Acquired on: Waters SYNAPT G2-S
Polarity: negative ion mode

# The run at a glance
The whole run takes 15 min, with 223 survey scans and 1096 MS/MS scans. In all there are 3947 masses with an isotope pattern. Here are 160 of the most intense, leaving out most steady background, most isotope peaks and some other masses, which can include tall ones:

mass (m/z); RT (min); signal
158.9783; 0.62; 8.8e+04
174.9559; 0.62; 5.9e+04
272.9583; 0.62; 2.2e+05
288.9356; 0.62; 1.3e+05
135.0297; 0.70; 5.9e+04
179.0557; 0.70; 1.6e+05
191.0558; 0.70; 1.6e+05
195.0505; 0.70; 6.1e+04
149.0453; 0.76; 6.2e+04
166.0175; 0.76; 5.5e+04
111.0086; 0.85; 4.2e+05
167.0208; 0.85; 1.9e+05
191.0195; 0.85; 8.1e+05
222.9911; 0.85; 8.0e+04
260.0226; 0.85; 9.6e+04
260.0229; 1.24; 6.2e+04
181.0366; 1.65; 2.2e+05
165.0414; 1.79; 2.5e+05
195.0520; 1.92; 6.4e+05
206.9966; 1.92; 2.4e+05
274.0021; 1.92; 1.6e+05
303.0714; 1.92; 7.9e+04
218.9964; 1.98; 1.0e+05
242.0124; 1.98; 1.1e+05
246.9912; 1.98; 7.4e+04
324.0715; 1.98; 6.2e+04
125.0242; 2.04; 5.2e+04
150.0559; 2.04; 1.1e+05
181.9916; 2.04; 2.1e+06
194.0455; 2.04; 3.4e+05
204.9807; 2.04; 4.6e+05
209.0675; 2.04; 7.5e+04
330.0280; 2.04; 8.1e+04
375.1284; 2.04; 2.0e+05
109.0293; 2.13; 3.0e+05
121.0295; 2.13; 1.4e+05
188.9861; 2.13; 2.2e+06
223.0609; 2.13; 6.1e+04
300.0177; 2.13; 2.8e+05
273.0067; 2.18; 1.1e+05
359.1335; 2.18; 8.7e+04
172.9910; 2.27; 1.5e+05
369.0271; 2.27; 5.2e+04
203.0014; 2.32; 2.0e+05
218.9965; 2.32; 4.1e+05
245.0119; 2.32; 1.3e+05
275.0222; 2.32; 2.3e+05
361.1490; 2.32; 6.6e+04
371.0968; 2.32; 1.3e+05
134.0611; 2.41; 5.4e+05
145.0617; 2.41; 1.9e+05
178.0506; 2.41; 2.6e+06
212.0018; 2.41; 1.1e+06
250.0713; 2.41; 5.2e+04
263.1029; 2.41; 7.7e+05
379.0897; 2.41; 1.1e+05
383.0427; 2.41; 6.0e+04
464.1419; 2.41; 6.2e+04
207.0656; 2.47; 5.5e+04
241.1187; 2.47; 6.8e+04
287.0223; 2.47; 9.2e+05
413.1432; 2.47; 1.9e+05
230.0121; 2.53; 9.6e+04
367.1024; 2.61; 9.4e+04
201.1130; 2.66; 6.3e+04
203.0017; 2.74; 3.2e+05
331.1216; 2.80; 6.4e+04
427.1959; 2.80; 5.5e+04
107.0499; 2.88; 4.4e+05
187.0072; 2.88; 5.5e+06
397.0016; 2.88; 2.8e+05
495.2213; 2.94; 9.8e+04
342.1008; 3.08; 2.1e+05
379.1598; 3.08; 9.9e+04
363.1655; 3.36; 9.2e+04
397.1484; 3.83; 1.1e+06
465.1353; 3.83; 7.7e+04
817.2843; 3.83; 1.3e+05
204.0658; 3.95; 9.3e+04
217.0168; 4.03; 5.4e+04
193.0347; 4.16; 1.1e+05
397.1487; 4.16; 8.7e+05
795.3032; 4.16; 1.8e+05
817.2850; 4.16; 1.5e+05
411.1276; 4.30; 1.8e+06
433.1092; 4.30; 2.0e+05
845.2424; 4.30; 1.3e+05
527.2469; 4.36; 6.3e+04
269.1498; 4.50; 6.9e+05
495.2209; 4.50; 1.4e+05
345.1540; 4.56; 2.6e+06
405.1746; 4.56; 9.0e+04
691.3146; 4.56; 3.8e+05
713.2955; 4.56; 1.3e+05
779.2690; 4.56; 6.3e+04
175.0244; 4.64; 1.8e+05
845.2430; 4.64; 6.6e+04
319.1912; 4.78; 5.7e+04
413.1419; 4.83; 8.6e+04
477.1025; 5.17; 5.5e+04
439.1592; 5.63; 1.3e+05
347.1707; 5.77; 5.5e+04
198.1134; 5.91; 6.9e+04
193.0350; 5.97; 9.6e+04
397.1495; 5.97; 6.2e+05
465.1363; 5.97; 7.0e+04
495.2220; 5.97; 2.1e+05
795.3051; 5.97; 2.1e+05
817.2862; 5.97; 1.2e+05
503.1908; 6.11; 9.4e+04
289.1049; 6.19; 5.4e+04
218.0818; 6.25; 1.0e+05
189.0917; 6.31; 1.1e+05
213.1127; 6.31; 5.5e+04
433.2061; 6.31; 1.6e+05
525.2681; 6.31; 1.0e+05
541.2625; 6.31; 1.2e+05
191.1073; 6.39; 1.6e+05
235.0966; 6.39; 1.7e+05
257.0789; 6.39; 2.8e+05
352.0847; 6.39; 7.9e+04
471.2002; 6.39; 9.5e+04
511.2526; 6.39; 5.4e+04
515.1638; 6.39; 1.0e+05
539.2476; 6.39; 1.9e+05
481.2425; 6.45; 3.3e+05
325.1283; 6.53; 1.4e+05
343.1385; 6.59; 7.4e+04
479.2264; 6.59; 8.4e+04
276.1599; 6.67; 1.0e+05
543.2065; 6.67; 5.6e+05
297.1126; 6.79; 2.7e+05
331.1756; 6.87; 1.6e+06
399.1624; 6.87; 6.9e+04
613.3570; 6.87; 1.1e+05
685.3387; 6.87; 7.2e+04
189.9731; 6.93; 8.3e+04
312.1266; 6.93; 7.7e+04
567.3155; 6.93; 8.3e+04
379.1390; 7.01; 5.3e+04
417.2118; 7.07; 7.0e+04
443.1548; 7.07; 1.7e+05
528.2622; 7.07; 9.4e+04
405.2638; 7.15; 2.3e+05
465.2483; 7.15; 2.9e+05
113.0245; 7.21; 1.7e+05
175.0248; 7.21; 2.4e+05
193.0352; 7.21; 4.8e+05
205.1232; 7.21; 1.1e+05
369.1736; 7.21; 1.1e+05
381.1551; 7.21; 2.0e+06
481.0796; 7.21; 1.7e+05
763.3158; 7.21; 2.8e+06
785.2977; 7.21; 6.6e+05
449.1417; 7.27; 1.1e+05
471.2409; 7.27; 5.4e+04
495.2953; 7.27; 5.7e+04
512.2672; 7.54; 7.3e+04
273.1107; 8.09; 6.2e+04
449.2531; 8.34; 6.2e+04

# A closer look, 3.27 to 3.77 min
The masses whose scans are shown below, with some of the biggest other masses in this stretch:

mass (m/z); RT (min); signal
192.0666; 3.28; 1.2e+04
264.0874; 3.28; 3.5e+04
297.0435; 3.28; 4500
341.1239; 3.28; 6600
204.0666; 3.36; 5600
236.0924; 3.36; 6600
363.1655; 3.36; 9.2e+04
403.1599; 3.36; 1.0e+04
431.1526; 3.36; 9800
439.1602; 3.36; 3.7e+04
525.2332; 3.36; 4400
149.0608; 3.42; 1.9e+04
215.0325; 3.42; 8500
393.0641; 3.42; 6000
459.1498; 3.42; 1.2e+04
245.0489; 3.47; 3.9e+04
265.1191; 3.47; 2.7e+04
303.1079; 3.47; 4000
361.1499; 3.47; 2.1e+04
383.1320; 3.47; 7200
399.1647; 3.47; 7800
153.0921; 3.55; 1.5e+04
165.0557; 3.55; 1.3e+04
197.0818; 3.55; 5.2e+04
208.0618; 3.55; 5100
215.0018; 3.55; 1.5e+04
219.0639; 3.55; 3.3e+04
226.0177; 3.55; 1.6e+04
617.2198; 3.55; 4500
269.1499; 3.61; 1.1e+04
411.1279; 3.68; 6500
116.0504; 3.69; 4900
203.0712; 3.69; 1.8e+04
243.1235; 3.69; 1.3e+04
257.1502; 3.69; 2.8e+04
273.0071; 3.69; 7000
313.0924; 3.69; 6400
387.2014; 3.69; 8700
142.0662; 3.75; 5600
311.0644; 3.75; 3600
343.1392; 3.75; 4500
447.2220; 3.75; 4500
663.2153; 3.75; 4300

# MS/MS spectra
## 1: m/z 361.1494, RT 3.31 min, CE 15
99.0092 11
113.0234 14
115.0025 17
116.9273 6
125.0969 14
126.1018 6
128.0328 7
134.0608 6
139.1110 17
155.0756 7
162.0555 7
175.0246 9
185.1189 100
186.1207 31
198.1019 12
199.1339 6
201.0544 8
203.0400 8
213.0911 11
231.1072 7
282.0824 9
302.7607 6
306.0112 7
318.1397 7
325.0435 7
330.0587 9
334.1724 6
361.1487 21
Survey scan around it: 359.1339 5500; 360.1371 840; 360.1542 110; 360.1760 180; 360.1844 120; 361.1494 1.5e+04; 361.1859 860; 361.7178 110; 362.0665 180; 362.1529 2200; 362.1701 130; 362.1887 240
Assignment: Tentative composition C16H25O9-. Estimated probability 0.81.
Assigned peaks:
- 99.0092 C4H3O3-
- 113.0234 C5H5O3-
- 115.0025 C4H3O4-
- 125.0969 C8H13O-
- 175.0246 C6H7O6-
- 185.1189 C10H17O3-
- 199.1339 C11H19O3-
- 213.0911 C14H13O2-
- 361.1487 C16H25O9- precursor

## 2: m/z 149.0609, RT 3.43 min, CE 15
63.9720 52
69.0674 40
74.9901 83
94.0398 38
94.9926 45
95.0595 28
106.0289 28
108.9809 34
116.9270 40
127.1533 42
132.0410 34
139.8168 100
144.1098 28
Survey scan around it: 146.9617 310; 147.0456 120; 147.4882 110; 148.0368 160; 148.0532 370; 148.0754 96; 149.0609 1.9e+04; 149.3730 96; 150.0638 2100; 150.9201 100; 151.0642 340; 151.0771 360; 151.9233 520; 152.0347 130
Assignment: Tentative composition C9H9O2-. This scan alone may not settle the call. Much of the strong signal is not assigned to this ion.

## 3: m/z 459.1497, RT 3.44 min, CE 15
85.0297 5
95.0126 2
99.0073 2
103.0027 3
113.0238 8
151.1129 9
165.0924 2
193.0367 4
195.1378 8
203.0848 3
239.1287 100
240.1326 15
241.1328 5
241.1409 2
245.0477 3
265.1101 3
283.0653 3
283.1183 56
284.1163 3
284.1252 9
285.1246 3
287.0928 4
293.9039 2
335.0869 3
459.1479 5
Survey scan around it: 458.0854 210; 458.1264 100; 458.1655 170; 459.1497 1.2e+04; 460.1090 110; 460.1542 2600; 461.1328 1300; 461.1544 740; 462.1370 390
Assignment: Tentative composition C20H27O12-. This scan alone may not settle the call. Estimated probability 0.76.
Assigned peaks:
- 85.0297 C4H5O2-
- 113.0238 C5H5O3-
- 151.1129 C10H15O-
- 193.0367 C6H9O7-
- 195.1378 C12H19O2-
- 239.1287 C13H19O4-
- 283.1183 C14H19O6-
- 459.1479 C20H27O12- precursor

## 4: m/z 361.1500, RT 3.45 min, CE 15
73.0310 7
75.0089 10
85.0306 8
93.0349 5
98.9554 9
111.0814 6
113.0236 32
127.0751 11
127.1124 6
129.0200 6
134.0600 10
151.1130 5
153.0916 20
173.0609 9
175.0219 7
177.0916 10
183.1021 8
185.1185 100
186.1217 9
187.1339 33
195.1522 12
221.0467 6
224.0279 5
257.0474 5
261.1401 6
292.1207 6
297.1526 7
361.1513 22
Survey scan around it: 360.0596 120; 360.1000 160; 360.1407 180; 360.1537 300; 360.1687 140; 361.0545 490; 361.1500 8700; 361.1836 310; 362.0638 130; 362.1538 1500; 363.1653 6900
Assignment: Likely formula C16H26O9 ([M-H]-, ion C16H25O9-). Estimated probability 0.72.
Assigned peaks:
- 75.0089 C2H3O3-
- 85.0306 C4H5O2-
- 93.0349 C6H5O-
- 111.0814 C7H11O-
- 113.0236 C5H5O3-
- 127.1124 C8H15O-
- 129.0200 C5H5O4-
- 151.1130 C10H15O-
- 153.0916 C9H13O2-
- 173.0609 C11H9O2-
- 177.0916 C11H13O2-
- 183.1021 C10H15O3-
- 185.1185 C10H17O3-
- 187.1339 C10H19O3-
- 361.1513 C16H25O9- precursor

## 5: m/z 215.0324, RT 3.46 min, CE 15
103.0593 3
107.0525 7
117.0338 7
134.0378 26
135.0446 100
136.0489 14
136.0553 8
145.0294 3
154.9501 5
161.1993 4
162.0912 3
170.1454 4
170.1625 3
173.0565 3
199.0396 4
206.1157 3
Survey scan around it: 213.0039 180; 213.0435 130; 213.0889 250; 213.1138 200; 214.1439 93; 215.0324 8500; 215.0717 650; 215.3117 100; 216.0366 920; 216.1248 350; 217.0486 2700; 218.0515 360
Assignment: Tentative composition C10H8NaO4-. Another ion of the same compound would help confirm this. Estimated probability 0.71.
Assigned peaks:
- 117.0338 C8H5O- (C2H3NaO3 lost)
- 135.0446 C8H7O2- (C2HNaO2 lost)

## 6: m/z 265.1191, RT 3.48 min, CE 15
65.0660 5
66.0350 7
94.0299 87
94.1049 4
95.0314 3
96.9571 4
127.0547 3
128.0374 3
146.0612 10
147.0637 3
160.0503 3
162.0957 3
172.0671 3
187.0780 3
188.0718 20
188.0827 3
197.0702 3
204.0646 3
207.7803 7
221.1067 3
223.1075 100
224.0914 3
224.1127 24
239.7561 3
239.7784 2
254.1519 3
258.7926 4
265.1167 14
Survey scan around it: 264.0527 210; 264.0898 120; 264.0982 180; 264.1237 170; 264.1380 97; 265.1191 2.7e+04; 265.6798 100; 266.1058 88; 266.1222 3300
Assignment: Likely formula C13H18N2O4 ([M-H]-, ion C13H17N2O4-). Estimated probability 0.85.
Ranked candidates for C13H18N2O4 [M-H]-:
- CC(=O)NC(CCCCn1cccc1C=O)C(=O)O (in silico): 0.19
- CC(=O)NC(CCCCn1ccccc1=O)C(=O)O (in silico): 0.03
- other: 0.78
Assigned peaks:
- 66.0350 C4H4N-
- 94.0299 C5H4NO-
- 146.0612 C9H8NO-
- 188.0718 C11H10NO2- (C2H7NO2 lost)
- 223.1075 C11H15N2O3- (C2H2O lost)
- 265.1167 C13H17N2O4- precursor

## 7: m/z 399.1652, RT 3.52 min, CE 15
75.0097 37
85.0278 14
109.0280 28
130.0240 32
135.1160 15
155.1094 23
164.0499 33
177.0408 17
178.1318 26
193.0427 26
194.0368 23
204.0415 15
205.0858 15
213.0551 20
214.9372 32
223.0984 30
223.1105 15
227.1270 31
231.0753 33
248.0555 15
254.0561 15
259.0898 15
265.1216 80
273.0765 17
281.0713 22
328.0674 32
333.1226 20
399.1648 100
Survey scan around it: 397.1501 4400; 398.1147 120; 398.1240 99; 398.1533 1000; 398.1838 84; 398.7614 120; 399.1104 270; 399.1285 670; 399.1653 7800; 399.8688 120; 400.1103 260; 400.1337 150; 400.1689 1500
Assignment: No formula scored well. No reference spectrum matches.

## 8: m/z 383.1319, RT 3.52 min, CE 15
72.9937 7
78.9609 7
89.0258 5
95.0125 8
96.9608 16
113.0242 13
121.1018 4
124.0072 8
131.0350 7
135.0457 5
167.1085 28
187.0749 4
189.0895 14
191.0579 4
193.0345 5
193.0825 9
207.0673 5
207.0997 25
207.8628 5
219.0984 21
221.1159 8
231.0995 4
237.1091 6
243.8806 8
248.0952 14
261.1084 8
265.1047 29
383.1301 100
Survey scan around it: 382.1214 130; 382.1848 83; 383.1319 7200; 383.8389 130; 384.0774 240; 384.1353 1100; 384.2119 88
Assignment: Appears at about the same time as scan 4, and together they fit one molecule, C16H26O9, as [M-H]- there and [M+Na-2H]- here. So this ion is probably C16H24NaO9-.
Assigned peaks:
- 72.9937 C2HO3-
- 89.0258 C3H5O3-
- 95.0125 C3H4NaO2-
- 113.0242 C5H5O3-
- 121.1018 C9H13-
- 131.0350 C5H7O4-
- 135.0457 C8H7O2-
- 167.1085 C10H15O2-
- 187.0749 C10H12NaO2-
- 189.0895 C10H14NaO2-
- 191.0579 C7H11O6-
- 207.0673 C11H11O4-
- 207.0997 C10H16NaO3-
- 221.1159 C11H18NaO3-
- 231.0995 C12H16NaO3-
- 237.1091 C11H18NaO4-
- 265.1047 C12H18NaO5-
- 383.1301 C16H24NaO9- precursor

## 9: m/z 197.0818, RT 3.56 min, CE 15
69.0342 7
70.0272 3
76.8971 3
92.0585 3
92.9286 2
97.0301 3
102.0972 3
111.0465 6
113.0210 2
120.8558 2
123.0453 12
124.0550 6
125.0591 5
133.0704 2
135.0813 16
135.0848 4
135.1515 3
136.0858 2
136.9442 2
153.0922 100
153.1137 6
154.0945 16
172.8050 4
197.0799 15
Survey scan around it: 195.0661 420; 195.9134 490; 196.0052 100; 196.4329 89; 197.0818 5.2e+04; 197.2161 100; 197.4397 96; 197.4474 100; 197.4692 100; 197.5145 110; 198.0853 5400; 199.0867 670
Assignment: Composition C10H13O4-; not identified further. This scan alone may not settle the call. Estimated probability 0.95.
Assigned peaks:
- 69.0342 C4H5O-
- 111.0465 C6H7O2- (C4H6O2 lost)
- 123.0453 C7H7O2- (C3H6O2 lost)
- 135.0813 C9H11O- (CH2O3 lost)
- 153.0922 C9H13O2- (CO2 lost)
- 197.0799 C10H13O4- precursor

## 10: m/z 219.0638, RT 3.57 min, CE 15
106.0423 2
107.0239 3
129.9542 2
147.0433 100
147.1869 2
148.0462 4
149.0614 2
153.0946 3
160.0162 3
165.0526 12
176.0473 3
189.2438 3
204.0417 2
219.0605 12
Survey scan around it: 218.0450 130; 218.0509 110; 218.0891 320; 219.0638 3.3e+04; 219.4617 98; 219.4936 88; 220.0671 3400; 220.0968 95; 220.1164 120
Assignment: Likely formula C10H14O4 ([M+Na-2H]-, ion C10H12NaO4-). Another ion of the same compound would help confirm this. Estimated probability 0.85.
Assigned peaks:
- 147.0433 C7H8NaO2- (C3H4O2 lost)
- 165.0526 C7H10NaO3- (C3H2O lost)

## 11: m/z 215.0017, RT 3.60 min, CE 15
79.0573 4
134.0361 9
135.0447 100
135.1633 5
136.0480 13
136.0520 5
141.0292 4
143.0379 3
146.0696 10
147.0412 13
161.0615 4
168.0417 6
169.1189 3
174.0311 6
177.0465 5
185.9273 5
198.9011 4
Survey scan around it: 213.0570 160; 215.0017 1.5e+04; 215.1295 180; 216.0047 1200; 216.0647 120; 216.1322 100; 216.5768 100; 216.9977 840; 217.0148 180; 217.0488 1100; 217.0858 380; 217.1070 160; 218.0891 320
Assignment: Likely formula C8H8O5S ([M-H]-, ion C8H7O5S-). This scan alone may not settle the call. Estimated probability 0.90.
Ranked candidates for C8H8O5S [M-H]-:
- (5-ethenyl-2-hydroxyphenyl)oxidanesulfonic acid, C=Cc1ccc(O)c(OS(=O)(=O)O)c1: 0.16
- (4-ethenyl-2-hydroxyphenyl) hydrogen sulfate, C=Cc1ccc(OS(=O)(=O)O)c(O)c1 (in silico): 0.04
- other: 0.80
Assigned peaks:
- 135.0447 C8H7O2- (SO3 lost)

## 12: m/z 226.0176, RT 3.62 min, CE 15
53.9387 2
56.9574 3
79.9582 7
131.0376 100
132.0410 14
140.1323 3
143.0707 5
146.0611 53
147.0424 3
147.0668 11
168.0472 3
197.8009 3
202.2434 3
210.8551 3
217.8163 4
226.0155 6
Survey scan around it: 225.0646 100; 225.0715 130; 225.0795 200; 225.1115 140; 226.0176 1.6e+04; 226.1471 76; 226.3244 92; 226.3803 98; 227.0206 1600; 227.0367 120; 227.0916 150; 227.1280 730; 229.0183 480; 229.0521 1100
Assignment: Likely formula C9H9NO4S ([M-H]-, ion C9H8NO4S-). Estimated probability 0.74.
Ranked candidates for C9H9NO4S [M-H]-:
- Cn1ccc2cc(OS(=O)(=O)O)ccc21 (in silico): 0.08
- Cn1cc(OS(=O)(=O)O)c2ccccc21 (in silico): 0.04
- other: 0.88
Assigned peaks:
- 146.0611 C9H8NO- (SO3 lost)
- 226.0155 C9H8NO4S- precursor

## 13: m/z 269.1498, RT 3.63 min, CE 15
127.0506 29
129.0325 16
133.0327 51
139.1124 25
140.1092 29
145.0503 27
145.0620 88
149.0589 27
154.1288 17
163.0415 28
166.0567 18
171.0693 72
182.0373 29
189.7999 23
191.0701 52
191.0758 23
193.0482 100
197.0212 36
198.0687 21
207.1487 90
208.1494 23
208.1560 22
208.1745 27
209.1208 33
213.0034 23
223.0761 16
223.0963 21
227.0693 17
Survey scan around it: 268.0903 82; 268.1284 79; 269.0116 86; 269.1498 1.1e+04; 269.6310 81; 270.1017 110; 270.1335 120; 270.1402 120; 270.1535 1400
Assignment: Composition C13H21N2O4-; not identified further. This scan alone may not settle the call. Much of the strong signal is not assigned to this ion.

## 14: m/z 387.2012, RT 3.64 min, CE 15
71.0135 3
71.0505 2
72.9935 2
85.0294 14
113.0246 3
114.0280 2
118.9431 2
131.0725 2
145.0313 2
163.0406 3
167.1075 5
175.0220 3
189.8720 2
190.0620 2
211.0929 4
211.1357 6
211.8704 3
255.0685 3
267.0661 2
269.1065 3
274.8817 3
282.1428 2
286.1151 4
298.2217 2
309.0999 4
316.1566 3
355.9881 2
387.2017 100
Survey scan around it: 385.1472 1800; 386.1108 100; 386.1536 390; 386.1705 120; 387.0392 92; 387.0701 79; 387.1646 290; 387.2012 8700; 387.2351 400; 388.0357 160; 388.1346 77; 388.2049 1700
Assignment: Tentative composition C19H31O8-.

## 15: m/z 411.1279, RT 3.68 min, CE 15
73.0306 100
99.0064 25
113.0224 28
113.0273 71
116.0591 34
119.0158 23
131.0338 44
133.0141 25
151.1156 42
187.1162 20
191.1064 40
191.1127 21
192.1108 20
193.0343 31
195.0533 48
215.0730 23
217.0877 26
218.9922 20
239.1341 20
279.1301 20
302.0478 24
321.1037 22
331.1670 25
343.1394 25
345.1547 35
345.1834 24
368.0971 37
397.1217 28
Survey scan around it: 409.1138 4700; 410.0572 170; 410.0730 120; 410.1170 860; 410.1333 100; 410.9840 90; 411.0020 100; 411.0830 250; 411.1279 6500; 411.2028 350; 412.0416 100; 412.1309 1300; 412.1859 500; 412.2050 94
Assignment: Tentative composition C17H24NaO10-. Another ion of the same compound would help confirm this. Much of the strong signal is not assigned to this ion.

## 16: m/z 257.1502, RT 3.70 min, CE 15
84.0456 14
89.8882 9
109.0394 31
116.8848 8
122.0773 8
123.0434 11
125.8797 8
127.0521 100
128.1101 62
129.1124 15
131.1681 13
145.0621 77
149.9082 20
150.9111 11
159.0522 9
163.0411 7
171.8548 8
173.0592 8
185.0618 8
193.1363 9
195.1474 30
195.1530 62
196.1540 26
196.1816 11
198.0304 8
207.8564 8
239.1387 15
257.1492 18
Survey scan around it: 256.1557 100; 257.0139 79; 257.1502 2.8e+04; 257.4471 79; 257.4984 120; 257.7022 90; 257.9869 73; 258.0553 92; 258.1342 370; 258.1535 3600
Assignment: Tentative composition C12H21N2O4-.

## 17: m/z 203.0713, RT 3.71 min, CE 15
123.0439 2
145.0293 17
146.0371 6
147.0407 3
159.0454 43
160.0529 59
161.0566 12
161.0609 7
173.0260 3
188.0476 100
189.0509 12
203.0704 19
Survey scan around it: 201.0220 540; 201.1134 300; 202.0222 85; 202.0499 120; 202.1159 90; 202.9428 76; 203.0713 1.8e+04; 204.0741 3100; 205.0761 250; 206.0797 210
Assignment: Level 3: related to the [M-H]- ion of Coniferyl aldehyde, COc1cc(C=CC=O)ccc1O, with +C2H2 (+26.0157 Da). Ion C12H11O3-, neutral C12H12O3. Most simply C2H2 more (two carbons and a double bond), position undetermined. The formula is firmer than the structure.
Assigned peaks:
- 123.0439 C7H7O2- (C5H4O lost)
- 145.0293 C9H5O2- (C3H6O lost)
- 159.0454 C10H7O2- (C2H4O lost)
- 203.0704 C12H11O3- precursor

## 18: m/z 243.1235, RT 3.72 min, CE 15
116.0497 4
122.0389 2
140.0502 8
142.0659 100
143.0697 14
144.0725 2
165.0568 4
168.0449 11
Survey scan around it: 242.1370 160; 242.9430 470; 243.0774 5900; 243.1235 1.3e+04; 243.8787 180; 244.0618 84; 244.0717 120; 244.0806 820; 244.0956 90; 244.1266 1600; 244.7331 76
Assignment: Composition C12H19O5-; not identified further. This scan alone may not settle the call. Much of the strong signal is not assigned to this ion.

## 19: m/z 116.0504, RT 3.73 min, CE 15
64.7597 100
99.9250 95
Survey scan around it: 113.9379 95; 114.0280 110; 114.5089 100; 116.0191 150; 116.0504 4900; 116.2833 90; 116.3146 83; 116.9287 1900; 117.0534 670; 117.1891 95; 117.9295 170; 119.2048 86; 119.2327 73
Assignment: Composition C8H6N-; not identified further. May be an in-source fragment. Much of the strong signal is not assigned to this ion.

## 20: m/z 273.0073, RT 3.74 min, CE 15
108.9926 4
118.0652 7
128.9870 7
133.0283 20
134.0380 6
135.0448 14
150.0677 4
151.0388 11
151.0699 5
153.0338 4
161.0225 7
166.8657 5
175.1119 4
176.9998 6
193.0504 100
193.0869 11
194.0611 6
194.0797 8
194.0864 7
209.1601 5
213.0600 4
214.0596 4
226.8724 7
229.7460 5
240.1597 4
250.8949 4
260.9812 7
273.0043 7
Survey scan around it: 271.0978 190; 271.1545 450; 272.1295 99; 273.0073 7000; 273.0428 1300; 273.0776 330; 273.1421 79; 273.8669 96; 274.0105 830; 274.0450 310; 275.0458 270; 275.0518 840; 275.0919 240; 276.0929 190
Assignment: Likely formula C10H10O7S ([M-H]-, ion C10H9O7S-). Estimated probability 0.83.
Ranked candidates for C10H10O7S [M-H]-:
- ferulic acid 4-sulfate, COc1cc(C=CC(=O)O)ccc1OS(=O)(=O)O: 0.07
- methyl 3-(4-hydroxy-3-sulfooxyphenyl)prop-2-enoate, COC(=O)C=Cc1ccc(O)c(OS(=O)(=O)O)c1: 0.07
- Isoferulic acid 3-sulfate, COc1ccc(C=CC(=O)O)cc1OS(=O)(=O)O: 0.03
- other: 0.83
Assigned peaks:
- 133.0283 C8H5O2-
- 135.0448 C8H7O2-
- 193.0504 C10H9O4- (SO3 lost)

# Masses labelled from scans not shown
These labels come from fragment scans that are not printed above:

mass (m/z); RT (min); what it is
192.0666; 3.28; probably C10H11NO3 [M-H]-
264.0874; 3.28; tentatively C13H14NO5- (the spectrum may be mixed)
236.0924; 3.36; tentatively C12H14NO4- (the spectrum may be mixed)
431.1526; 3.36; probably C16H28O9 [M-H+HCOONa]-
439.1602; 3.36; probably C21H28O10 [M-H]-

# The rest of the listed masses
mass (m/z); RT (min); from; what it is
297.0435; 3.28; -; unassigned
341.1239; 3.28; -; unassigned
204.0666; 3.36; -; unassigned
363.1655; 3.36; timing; probably [M-H]- of the molecule that gives 431.1526 (C16H28O9)
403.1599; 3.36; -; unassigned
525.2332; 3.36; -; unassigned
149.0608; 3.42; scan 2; tentatively C9H9O2- (the spectrum may be mixed)
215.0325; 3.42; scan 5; tentatively C10H8NaO4-
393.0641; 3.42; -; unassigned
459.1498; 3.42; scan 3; tentatively C20H27O12-
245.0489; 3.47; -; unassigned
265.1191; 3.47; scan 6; probably C13H18N2O4 [M-H]-
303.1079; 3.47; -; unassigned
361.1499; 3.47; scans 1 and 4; probably C16H26O9 [M-H]-
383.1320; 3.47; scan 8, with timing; probably [M+Na-2H]- of the molecule that gives 361.1499 (C16H26O9)
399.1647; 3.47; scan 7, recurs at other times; unassigned (perhaps background, or a peak's tail)
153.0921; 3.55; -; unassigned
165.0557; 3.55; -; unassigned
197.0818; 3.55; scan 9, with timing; probably [M-H]- of the molecule that gives 219.0639 (C10H14O4)
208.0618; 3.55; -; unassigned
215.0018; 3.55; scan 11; probably C8H8O5S [M-H]-
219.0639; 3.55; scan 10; probably C10H14O4 [M+Na-2H]-
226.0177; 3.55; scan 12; probably C9H9NO4S [M-H]-
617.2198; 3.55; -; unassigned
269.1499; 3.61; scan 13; probably C13H21N2O4- (the spectrum may be mixed)
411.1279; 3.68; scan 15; tentatively C17H24NaO10- (the spectrum may be mixed)
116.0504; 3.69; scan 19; probably C8H6N- (the spectrum may be mixed)
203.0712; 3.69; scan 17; probably C12H12O3 [M-H]-
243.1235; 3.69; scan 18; probably C12H19O5- (the spectrum may be mixed)
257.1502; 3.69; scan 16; tentatively C12H21N2O4-
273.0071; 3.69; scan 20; probably C10H10O7S [M-H]-
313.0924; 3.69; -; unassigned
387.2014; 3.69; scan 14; tentatively C19H31O8-
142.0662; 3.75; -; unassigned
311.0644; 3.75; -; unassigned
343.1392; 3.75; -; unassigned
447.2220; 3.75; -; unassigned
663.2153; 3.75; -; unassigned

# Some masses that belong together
- At 3.36 min, 2 masses probably come from one molecule, C16H28O9: 431.1526 [M-H+HCOONa]- and 363.1655 [M-H]-.
- At 3.47 min, 2 masses probably come from one molecule, C16H26O9: 361.1499 [M-H]- and 383.1320 [M+Na-2H]-.
- At 3.55 min, 2 masses probably come from one molecule, C10H14O4: 219.0639 [M+Na-2H]- and 197.0818 [M-H]-.